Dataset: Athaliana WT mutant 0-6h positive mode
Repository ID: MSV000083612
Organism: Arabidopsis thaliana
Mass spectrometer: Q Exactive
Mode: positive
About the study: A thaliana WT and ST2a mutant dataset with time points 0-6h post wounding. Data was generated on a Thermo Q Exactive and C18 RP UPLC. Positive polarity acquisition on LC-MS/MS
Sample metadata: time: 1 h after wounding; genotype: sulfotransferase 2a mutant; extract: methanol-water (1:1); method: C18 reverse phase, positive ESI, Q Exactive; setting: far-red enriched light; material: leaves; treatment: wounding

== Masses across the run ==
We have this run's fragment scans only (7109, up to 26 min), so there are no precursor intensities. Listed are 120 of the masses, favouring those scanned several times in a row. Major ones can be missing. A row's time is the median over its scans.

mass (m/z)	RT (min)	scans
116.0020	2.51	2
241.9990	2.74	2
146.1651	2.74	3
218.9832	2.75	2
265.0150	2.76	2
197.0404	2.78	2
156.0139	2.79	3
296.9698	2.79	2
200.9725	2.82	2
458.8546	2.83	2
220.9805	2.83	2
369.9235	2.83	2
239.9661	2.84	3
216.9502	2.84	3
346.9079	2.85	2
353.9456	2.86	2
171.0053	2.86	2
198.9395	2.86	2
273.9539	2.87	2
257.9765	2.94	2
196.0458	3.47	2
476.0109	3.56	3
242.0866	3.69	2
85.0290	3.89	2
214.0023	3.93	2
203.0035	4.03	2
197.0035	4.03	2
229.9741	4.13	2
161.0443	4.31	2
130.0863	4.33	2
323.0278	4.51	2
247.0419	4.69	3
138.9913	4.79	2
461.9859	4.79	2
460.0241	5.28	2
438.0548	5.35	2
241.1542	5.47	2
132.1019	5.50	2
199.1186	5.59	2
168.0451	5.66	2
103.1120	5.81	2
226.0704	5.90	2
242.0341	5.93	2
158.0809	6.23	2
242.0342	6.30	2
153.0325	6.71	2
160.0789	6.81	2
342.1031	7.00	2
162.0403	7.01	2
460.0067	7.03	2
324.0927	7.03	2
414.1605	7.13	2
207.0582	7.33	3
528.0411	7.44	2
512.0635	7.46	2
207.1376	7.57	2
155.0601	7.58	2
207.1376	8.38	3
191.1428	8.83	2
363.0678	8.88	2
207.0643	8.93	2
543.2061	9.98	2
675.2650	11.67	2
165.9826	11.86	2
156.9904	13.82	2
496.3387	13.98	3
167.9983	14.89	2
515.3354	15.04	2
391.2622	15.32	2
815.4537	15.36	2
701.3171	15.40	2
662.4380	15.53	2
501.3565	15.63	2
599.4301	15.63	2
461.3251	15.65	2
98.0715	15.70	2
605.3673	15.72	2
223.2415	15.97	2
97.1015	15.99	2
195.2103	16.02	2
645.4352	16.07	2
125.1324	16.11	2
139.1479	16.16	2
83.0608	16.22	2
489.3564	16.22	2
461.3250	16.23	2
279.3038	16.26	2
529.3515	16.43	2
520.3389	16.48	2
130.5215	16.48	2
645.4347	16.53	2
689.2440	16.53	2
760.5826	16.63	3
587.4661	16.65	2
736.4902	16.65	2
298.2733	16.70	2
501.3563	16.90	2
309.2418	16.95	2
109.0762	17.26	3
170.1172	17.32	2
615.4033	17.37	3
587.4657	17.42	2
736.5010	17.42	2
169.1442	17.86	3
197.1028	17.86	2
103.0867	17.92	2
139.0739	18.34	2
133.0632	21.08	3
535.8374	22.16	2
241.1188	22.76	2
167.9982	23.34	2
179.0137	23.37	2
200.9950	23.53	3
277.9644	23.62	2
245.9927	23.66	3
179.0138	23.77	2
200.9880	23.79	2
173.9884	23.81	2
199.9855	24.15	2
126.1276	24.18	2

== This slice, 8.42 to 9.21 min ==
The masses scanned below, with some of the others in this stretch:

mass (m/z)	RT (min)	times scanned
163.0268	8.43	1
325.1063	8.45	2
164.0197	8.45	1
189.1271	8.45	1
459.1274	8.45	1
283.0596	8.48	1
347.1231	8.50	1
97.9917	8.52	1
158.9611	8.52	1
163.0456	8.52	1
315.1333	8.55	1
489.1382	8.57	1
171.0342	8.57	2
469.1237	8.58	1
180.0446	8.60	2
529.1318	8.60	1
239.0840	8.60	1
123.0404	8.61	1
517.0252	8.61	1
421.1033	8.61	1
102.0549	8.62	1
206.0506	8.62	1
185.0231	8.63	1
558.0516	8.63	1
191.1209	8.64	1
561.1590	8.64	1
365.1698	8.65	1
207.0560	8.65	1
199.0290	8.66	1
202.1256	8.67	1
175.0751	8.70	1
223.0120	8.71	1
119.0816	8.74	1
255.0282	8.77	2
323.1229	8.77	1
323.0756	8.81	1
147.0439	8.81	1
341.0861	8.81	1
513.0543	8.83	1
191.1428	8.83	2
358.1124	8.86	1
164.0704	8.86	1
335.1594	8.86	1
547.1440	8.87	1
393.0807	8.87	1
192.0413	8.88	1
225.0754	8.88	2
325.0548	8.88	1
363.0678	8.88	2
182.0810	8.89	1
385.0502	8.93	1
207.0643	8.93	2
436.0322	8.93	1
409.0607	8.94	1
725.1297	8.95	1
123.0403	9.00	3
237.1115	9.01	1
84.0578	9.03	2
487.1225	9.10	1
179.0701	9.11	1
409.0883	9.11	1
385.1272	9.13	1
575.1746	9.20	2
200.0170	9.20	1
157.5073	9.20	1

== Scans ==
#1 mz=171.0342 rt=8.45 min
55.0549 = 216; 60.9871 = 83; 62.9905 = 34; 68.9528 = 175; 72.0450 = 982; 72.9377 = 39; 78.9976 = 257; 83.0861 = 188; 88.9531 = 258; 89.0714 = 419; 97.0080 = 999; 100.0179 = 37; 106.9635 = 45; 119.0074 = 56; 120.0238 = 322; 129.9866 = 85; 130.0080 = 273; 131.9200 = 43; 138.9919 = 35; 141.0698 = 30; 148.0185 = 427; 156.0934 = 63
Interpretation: By mass alone: 55.0549 C4H7+.

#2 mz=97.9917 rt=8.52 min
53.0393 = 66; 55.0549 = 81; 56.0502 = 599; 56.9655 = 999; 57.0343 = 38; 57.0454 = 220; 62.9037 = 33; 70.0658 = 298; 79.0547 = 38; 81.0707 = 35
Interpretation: Unknown.

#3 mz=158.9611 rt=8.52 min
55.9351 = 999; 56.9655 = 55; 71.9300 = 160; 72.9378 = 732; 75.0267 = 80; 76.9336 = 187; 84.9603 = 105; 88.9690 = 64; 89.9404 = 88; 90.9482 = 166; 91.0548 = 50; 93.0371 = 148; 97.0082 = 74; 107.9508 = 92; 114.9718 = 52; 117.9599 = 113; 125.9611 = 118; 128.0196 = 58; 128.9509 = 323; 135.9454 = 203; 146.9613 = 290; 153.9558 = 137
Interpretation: Likely inorganic or metal-containing ion. Estimated probability 0.80.

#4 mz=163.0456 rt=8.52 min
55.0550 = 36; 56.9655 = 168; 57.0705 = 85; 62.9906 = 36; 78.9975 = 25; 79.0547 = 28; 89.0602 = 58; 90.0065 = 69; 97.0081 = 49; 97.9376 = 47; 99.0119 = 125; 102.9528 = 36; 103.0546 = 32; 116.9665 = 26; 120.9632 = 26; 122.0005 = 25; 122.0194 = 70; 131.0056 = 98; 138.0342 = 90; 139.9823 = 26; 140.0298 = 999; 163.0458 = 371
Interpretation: Not annotated.

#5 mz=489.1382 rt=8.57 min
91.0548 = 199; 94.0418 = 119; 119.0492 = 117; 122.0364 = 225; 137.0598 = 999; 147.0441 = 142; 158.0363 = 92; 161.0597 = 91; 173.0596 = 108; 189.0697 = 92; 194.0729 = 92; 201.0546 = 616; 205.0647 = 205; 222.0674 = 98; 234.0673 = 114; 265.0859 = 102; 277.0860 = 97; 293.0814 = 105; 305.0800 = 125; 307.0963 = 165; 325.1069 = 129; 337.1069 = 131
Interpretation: Tentatively COc1cc(C2Oc3c(OC)cc(C=CC(=O)OC(CC(=O)O)C(=O)O)cc3C2CO)ccc1O or a related isomer (C24H24O11, [M+H]+). Estimated probability 0.52.
Structure candidates for C24H24O11 [M+H]+, most likely first:
  COc1cc(C2Oc3c(OC)cc(C=CC(=O)OC(CC(=O)O)C(=O)O)cc3C2CO)ccc1O 0.42
  none of these 0.58
Fragment ions:
  91.0548: C7H7+
  94.0418: C6H6O+•
  119.0492: C8H7O+
  122.0364: C7H6O2+•
  137.0598: C8H9O2+
  147.0441: C9H7O2+
  161.0597: C10H9O2+
  173.0596: C11H9O2+
  189.0697: C15H9+
  201.0546: C12H9O3+
  205.0647: C15H9O+
  234.0673: C16H10O2+•
  265.0859: C17H13O3+
  277.0860: C18H13O3+
  293.0814: C18H13O4+ (C6H12O7 lost)
  307.0963: C19H15O4+ (C5H10O7 lost)
  325.1069: C19H17O5+ (C5H8O6 lost)
  337.1069: C20H17O5+ (C4H8O6 lost)

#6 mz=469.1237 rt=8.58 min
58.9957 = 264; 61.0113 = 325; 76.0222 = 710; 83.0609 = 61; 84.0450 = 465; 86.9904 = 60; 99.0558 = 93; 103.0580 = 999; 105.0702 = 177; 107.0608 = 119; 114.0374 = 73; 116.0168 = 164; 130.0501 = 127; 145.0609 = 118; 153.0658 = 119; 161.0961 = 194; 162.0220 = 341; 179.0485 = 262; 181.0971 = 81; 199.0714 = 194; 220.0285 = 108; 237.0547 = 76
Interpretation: Ion C16H29N4O6S3+, likely [M+H]+ of C16H28N4O6S3; structure open. Estimated probability 0.76. Likely class: Carboxylic acids and derivatives.
Fragment ions:
  58.9957: C2H3S+
  61.0113: C2H5S+
  76.0222: C2H6NS+
  83.0609: C4H7N2+
  84.0450: C4H6NO+
  86.9904: C3H3OS+
  99.0558: C4H7N2O+
  103.0580: C5H11S+
  105.0702: C8H9+
  107.0608: C6H7N2+
  114.0374: C5H8NS+
  116.0168: C4H6NOS+
  130.0501: C5H8NO3+
  145.0609: C5H9N2O3+
  153.0658: C7H9N2O2+
  161.0961: C11H13O+
  162.0220: C5H8NO3S+
  179.0485: C5H11N2O3S+
  181.0971: C9H13N2O2+
  199.0714: C8H11N2O4+
  220.0285: C7H10NO5S+

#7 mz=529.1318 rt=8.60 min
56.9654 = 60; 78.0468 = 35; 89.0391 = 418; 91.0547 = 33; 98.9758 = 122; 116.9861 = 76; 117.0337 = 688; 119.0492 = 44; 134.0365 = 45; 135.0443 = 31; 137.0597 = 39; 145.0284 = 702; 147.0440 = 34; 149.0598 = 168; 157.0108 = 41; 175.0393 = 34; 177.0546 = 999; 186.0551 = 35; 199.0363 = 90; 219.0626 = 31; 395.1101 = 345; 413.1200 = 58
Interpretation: Tentatively Feruloylmalate(4-O-8)Coniferyl alcohol-2, COc1cc(C(O)C(CO)Oc2ccc(C=CC(=O)OC(CC(=O)O)C(=O)O)cc2OC)ccc1O or a related isomer (C24H26O12, [M+Na]+). Estimated probability 0.54. Likely class: Cinnamic acids and derivatives.
Fragment ions:
  89.0391: C7H5+
  117.0337: C8H5O+
  119.0492: C8H7O+
  145.0284: C9H5O2+
  149.0598: C9H9O2+
  157.0108: C4H6NaO5+
  177.0546: C10H9O3+
  199.0363: C10H8NaO3+
  395.1101: C20H20NaO7+ (C4H6O5 lost)

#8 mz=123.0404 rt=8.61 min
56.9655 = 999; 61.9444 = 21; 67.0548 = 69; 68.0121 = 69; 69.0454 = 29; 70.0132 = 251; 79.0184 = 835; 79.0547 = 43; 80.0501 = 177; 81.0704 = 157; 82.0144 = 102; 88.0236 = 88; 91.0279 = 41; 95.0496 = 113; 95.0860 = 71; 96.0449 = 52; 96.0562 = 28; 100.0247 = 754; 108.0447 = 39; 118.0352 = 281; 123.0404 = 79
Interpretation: By mass alone: 67.0548 C5H7+.

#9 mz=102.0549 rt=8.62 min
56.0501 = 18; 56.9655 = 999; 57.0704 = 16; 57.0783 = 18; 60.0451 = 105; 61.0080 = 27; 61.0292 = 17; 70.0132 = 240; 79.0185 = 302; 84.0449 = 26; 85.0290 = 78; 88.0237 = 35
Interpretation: Tentative composition C4H8NO2+. Some main peaks are unassigned, so the spectrum may be mixed.

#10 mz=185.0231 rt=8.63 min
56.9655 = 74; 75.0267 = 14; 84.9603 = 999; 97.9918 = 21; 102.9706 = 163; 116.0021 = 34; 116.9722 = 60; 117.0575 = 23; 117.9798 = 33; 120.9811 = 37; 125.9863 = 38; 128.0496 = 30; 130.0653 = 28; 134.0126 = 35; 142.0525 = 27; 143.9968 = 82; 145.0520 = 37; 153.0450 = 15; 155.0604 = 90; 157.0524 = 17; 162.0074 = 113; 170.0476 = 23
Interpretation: Probably not a sample metabolite as such: calcium adduct ion, CaC5H9N2O3+. Estimated probability 0.93.

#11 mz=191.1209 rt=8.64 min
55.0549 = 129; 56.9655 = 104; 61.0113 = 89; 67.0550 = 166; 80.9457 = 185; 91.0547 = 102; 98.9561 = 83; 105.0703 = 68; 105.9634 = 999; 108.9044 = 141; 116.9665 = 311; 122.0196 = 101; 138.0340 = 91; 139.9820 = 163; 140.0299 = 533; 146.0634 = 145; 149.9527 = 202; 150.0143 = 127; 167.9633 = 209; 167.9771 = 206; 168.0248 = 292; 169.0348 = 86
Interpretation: Tentative composition C8H19N2OS+. This ion alone may not settle the call. Some main peaks are unassigned, so the spectrum may be mixed.

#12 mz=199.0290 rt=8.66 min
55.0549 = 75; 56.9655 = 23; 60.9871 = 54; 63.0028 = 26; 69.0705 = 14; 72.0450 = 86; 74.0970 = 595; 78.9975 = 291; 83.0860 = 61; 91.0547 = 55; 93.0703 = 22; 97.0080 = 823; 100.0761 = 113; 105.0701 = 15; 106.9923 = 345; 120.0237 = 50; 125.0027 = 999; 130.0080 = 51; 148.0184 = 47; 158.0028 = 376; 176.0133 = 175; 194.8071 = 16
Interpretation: By mass alone: 91.0547 C7H7+, 72.0450 C3H6NO+, 55.0549 C4H7+.

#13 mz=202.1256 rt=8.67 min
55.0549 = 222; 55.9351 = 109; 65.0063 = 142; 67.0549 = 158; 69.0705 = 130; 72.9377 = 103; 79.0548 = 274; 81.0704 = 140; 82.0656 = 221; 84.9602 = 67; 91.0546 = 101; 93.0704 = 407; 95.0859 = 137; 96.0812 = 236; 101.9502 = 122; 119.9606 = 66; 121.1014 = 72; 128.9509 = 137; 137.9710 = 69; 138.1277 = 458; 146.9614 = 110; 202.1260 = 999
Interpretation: [M+H]+ of C10H19NOS; best candidate, uncertain: 9-methanesulfinylnonanenitrile, C[S+]([O-])CCCCCCCCC#N. Estimated probability 0.66. Likely class: Sulfoxides.
Structure candidates for C10H19NOS [M+H]+, most likely first:
  9-methanesulfinylnonanenitrile, C[S+]([O-])CCCCCCCCC#N 0.66
  none of these 0.34
Fragment ions:
  55.0549: C4H7+ (C6H13NOS lost)
  65.0063: CH5OS+ (C9H15N lost)
  67.0549: C5H7+ (C5H13NOS lost)
  69.0705: C5H9+ (C5H11NOS lost)
  79.0548: C6H7+
  81.0704: C6H9+ (C4H11NOS lost)
  82.0656: C5H8N+ (C5H12OS lost)
  91.0546: C7H7+
  93.0704: C7H9+
  95.0859: C7H11+ (C3H9NOS lost)
  96.0812: C6H10N+ (C4H10OS lost)
  121.1014: C9H13+
  138.1277: C9H16N+ (CH4OS lost)
  202.1260: C10H20NOS+ (precursor)

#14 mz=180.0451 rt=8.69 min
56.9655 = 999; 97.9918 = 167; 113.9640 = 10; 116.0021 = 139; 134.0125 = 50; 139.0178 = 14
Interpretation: Probably not a sample metabolite as such: calcium adduct ion, CaC6H10N3O+. Estimated probability 0.90.

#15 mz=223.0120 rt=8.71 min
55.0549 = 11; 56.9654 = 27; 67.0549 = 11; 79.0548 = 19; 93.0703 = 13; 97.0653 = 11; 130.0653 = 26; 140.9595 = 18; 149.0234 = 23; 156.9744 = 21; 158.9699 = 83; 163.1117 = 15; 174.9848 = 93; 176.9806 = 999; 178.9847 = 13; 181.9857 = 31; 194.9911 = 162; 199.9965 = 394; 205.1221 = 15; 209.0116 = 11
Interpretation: Likely metal adduct ion. Estimated probability 0.66.

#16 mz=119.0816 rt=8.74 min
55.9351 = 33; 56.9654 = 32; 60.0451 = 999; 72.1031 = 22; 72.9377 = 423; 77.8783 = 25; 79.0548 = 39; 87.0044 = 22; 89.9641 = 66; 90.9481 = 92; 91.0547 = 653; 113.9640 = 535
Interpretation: Tentative composition C4H11N2O2+. Some main peaks are unassigned, so the spectrum may be mixed.

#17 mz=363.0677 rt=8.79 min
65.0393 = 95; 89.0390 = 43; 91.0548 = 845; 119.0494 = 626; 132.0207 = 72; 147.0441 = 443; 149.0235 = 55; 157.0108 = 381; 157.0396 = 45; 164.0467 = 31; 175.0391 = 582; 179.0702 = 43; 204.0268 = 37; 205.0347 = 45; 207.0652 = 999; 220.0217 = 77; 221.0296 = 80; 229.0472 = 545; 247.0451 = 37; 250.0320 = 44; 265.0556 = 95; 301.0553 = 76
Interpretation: [M+Na]+ of C15H16O9, probably Sinapoyl malate, COc1cc(C=CC(=O)OC(CC(=O)O)C(=O)O)cc(OC)c1O. Estimated probability 0.71. Likely class: Cinnamic acids and derivatives.
Structure candidates for C15H16O9 [M+Na]+, most likely first:
  Sinapoyl malate, COc1cc(C=CC(=O)OC(CC(=O)O)C(=O)O)cc(OC)c1O 0.71
  none of these 0.29
Fragment ions:
  65.0393: C5H5+
  89.0390: C7H5+
  91.0548: C7H7+ benzyl/tropylium
  119.0494: C8H7O+
  147.0441: C9H7O2+ coumaroyl acylium
  149.0235: C8H5O3+
  157.0108: C4H6NaO5+
  175.0391: C10H7O3+ (C5H9NaO6 lost)
  179.0702: C10H11O3+ from *C=Cc1cc(OC)c(O)c(OC)c1
  205.0347: C7H9O7+ (C8H7NaO2 lost)
  207.0652: C11H11O4+ from *C(=O)C=Cc1cc(OC)c(O)c(OC)c1
  221.0296: C7H9O8+ (C8H7NaO lost)
  229.0472: C11H10NaO4+ (C4H6O5 lost)
  265.0556: C9H13O9+ (C6H3Na lost)

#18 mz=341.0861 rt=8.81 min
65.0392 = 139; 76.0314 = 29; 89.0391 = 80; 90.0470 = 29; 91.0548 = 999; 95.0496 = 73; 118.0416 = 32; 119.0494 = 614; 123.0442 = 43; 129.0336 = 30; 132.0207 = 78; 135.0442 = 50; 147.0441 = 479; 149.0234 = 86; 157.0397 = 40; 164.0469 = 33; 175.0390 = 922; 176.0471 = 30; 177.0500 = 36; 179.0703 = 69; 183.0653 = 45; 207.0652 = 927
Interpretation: Elutes with scan 17, and together they fit one molecule, C15H16O9, as [M+Na]+ there and [M+H]+ here. [M+H]+, C15H16O9, COc1cc(C=CC(=O)OC(CC(=O)O)C(=O)O)cc(OC)c1O, Sinapoyl malate [level 2].
Fragment ions:
  65.0392: C5H5+
  89.0391: C7H5+
  91.0548: C7H7+ benzyl/tropylium
  119.0494: C8H7O+
  129.0336: C9H5O+
  135.0442: C8H7O2+
  147.0441: C9H7O2+ coumaroyl acylium
  149.0234: C8H5O3+ (C7H12O6 lost)
  175.0390: C10H7O3+ (C5H10O6 lost)
  179.0703: C10H11O3+ from *C=Cc1cc(OC)c(O)c(OC)c1
  207.0652: C11H11O4+ from *C(=O)C=Cc1cc(OC)c(O)c(OC)c1

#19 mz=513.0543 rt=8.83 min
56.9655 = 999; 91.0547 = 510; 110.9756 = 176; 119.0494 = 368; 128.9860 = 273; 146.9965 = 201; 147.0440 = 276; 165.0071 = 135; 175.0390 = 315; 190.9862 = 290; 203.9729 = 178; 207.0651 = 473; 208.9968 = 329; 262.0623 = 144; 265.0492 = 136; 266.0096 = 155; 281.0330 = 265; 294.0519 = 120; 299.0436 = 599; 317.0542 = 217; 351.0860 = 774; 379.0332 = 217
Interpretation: Probably not a sample metabolite as such: calcium adduct ion, CaC18H18N4O10Na+. Estimated probability 0.69.

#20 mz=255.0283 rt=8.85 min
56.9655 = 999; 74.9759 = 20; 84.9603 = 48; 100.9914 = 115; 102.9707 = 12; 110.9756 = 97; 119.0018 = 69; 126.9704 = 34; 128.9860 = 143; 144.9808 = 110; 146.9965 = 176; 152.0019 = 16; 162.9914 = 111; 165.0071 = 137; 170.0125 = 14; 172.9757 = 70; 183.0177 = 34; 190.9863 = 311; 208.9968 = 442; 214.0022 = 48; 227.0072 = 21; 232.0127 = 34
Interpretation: Probably not a sample metabolite as such: calcium adduct ion, CaC8H11N2O5+. Estimated probability 0.84.

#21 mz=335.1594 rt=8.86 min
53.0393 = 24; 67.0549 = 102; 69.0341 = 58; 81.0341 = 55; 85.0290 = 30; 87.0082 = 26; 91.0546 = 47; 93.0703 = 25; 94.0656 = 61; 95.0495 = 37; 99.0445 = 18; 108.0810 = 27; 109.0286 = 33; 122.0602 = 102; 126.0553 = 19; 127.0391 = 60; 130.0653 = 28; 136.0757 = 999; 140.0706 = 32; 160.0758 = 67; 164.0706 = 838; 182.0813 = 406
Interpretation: Candidate ion formulas, none certain: C17H23N2O5+, score 0.68. The first would be C17H22N2O5 as [M+H]+. Assuming C17H23N2O5+: peaks explained: 182.0813 C9H12NO3+, 164.0706 C9H10NO2+, 160.0758 C10H10NO+, 136.0757 C8H10NO+, 127.0391 C6H7O3+, 122.0602 C7H8NO+, 94.0656 C6H8N+, 91.0546 C7H7+, 81.0341 C5H5O+, 69.0341 C4H5O+, 67.0549 C5H7+.

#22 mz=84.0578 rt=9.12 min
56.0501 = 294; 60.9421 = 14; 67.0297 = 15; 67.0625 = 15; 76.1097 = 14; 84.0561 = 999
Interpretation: Ion C3H6N3+, likely [M+H]+ of C3H5N3; structure open.

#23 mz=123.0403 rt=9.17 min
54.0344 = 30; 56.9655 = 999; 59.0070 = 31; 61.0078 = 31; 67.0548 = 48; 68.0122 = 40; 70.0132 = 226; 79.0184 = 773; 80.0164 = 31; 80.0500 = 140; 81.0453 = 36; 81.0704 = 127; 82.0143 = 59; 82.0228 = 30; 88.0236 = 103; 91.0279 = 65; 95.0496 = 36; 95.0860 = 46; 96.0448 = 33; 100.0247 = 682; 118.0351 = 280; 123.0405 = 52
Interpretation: No annotation.

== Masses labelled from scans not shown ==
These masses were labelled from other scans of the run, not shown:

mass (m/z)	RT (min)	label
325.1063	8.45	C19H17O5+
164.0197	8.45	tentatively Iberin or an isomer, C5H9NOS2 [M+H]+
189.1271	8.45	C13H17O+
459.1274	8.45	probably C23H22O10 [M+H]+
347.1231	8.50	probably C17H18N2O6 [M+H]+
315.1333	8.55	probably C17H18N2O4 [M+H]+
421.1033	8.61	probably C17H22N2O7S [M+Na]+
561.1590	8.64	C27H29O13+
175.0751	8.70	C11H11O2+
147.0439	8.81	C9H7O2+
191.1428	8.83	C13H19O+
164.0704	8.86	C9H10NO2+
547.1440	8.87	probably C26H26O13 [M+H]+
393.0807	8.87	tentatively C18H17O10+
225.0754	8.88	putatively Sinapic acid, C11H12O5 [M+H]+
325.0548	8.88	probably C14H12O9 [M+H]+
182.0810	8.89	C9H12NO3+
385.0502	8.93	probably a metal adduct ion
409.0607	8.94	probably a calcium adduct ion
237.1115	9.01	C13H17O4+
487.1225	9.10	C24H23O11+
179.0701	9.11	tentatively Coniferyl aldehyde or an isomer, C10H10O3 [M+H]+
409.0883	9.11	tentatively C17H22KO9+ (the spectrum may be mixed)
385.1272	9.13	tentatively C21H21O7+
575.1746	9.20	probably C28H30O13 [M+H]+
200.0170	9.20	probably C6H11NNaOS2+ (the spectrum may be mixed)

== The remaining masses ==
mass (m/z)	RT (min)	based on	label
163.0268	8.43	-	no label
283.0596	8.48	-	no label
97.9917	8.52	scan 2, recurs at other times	no label (perhaps background, or a peak's tail)
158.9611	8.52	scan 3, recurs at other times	probably an inorganic or metal-containing ion (perhaps background, or a peak's tail)
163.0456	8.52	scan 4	no label
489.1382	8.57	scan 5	tentatively COc1cc(C2Oc3c(OC)cc(C=CC(=O)OC(CC(=O)O)C(=O)O)cc3C2CO)ccc1O or an isomer, C24H24O11 [M+H]+
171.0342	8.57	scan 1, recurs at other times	no label (perhaps background, or a peak's tail)
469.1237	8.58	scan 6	probably C16H28N4O6S3 [M+H]+
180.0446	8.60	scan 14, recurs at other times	probably a calcium adduct ion (perhaps background, or a peak's tail)
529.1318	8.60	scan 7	tentatively Feruloylmalate(4-O-8)Coniferyl alcohol-2 or an isomer, C24H26O12 [M+Na]+
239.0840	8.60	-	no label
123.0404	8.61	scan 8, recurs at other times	no label (perhaps background, or a peak's tail)
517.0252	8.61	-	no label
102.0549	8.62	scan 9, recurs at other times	tentatively C4H8NO2+ (the spectrum may be mixed) (perhaps background, or a peak's tail)
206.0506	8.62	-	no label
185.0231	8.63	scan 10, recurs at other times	probably a calcium adduct ion (perhaps background, or a peak's tail)
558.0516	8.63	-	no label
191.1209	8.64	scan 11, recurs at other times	tentatively C8H19N2OS+ (the spectrum may be mixed) (perhaps background, or a peak's tail)
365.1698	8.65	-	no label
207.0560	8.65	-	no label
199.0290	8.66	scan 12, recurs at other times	no label (perhaps background, or a peak's tail)
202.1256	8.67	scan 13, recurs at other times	tentatively 9-methanesulfinylnonanenitrile, C10H19NOS [M+H]+ (perhaps background, or a peak's tail)
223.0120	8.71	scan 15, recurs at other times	probably a metal adduct ion (perhaps background, or a peak's tail)
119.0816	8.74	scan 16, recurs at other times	tentatively C4H11N2O2+ (the spectrum may be mixed) (perhaps background, or a peak's tail)
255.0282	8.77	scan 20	probably a calcium adduct ion
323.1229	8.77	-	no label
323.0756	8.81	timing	probably [M+H-H2O]+ of the molecule that gives 341.0861 (putatively Sinapoyl malate)
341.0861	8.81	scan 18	putatively Sinapoyl malate, C15H16O9 [M+H]+
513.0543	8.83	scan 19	probably a calcium adduct ion
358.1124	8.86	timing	probably [M+NH4]+ of the molecule that gives 341.0861 (putatively Sinapoyl malate)
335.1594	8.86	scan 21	no label
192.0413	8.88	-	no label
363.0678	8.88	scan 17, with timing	probably [M+Na]+ of the molecule that gives 341.0861 (putatively Sinapoyl malate)
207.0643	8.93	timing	probably [M+H-H2O]+ of the molecule that gives 225.0754 (putatively Sinapic acid)
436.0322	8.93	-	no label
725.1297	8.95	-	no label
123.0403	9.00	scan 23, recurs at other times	no label (perhaps background, or a peak's tail)
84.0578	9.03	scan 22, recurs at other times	probably C3H5N3 [M+H]+ (perhaps background, or a peak's tail)
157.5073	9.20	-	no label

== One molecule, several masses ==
- At 8.81 min, 4 masses probably come from one molecule, putatively Sinapoyl malate (C15H16O9): 341.0861 [M+H]+, 363.0678 [M+Na]+, 358.1124 [M+NH4]+ and 323.0756 [M+H-H2O]+.
- At 8.88 min, 2 masses probably come from one molecule, putatively Sinapic acid (C11H12O5): 225.0754 [M+H]+ and 207.0643 [M+H-H2O]+.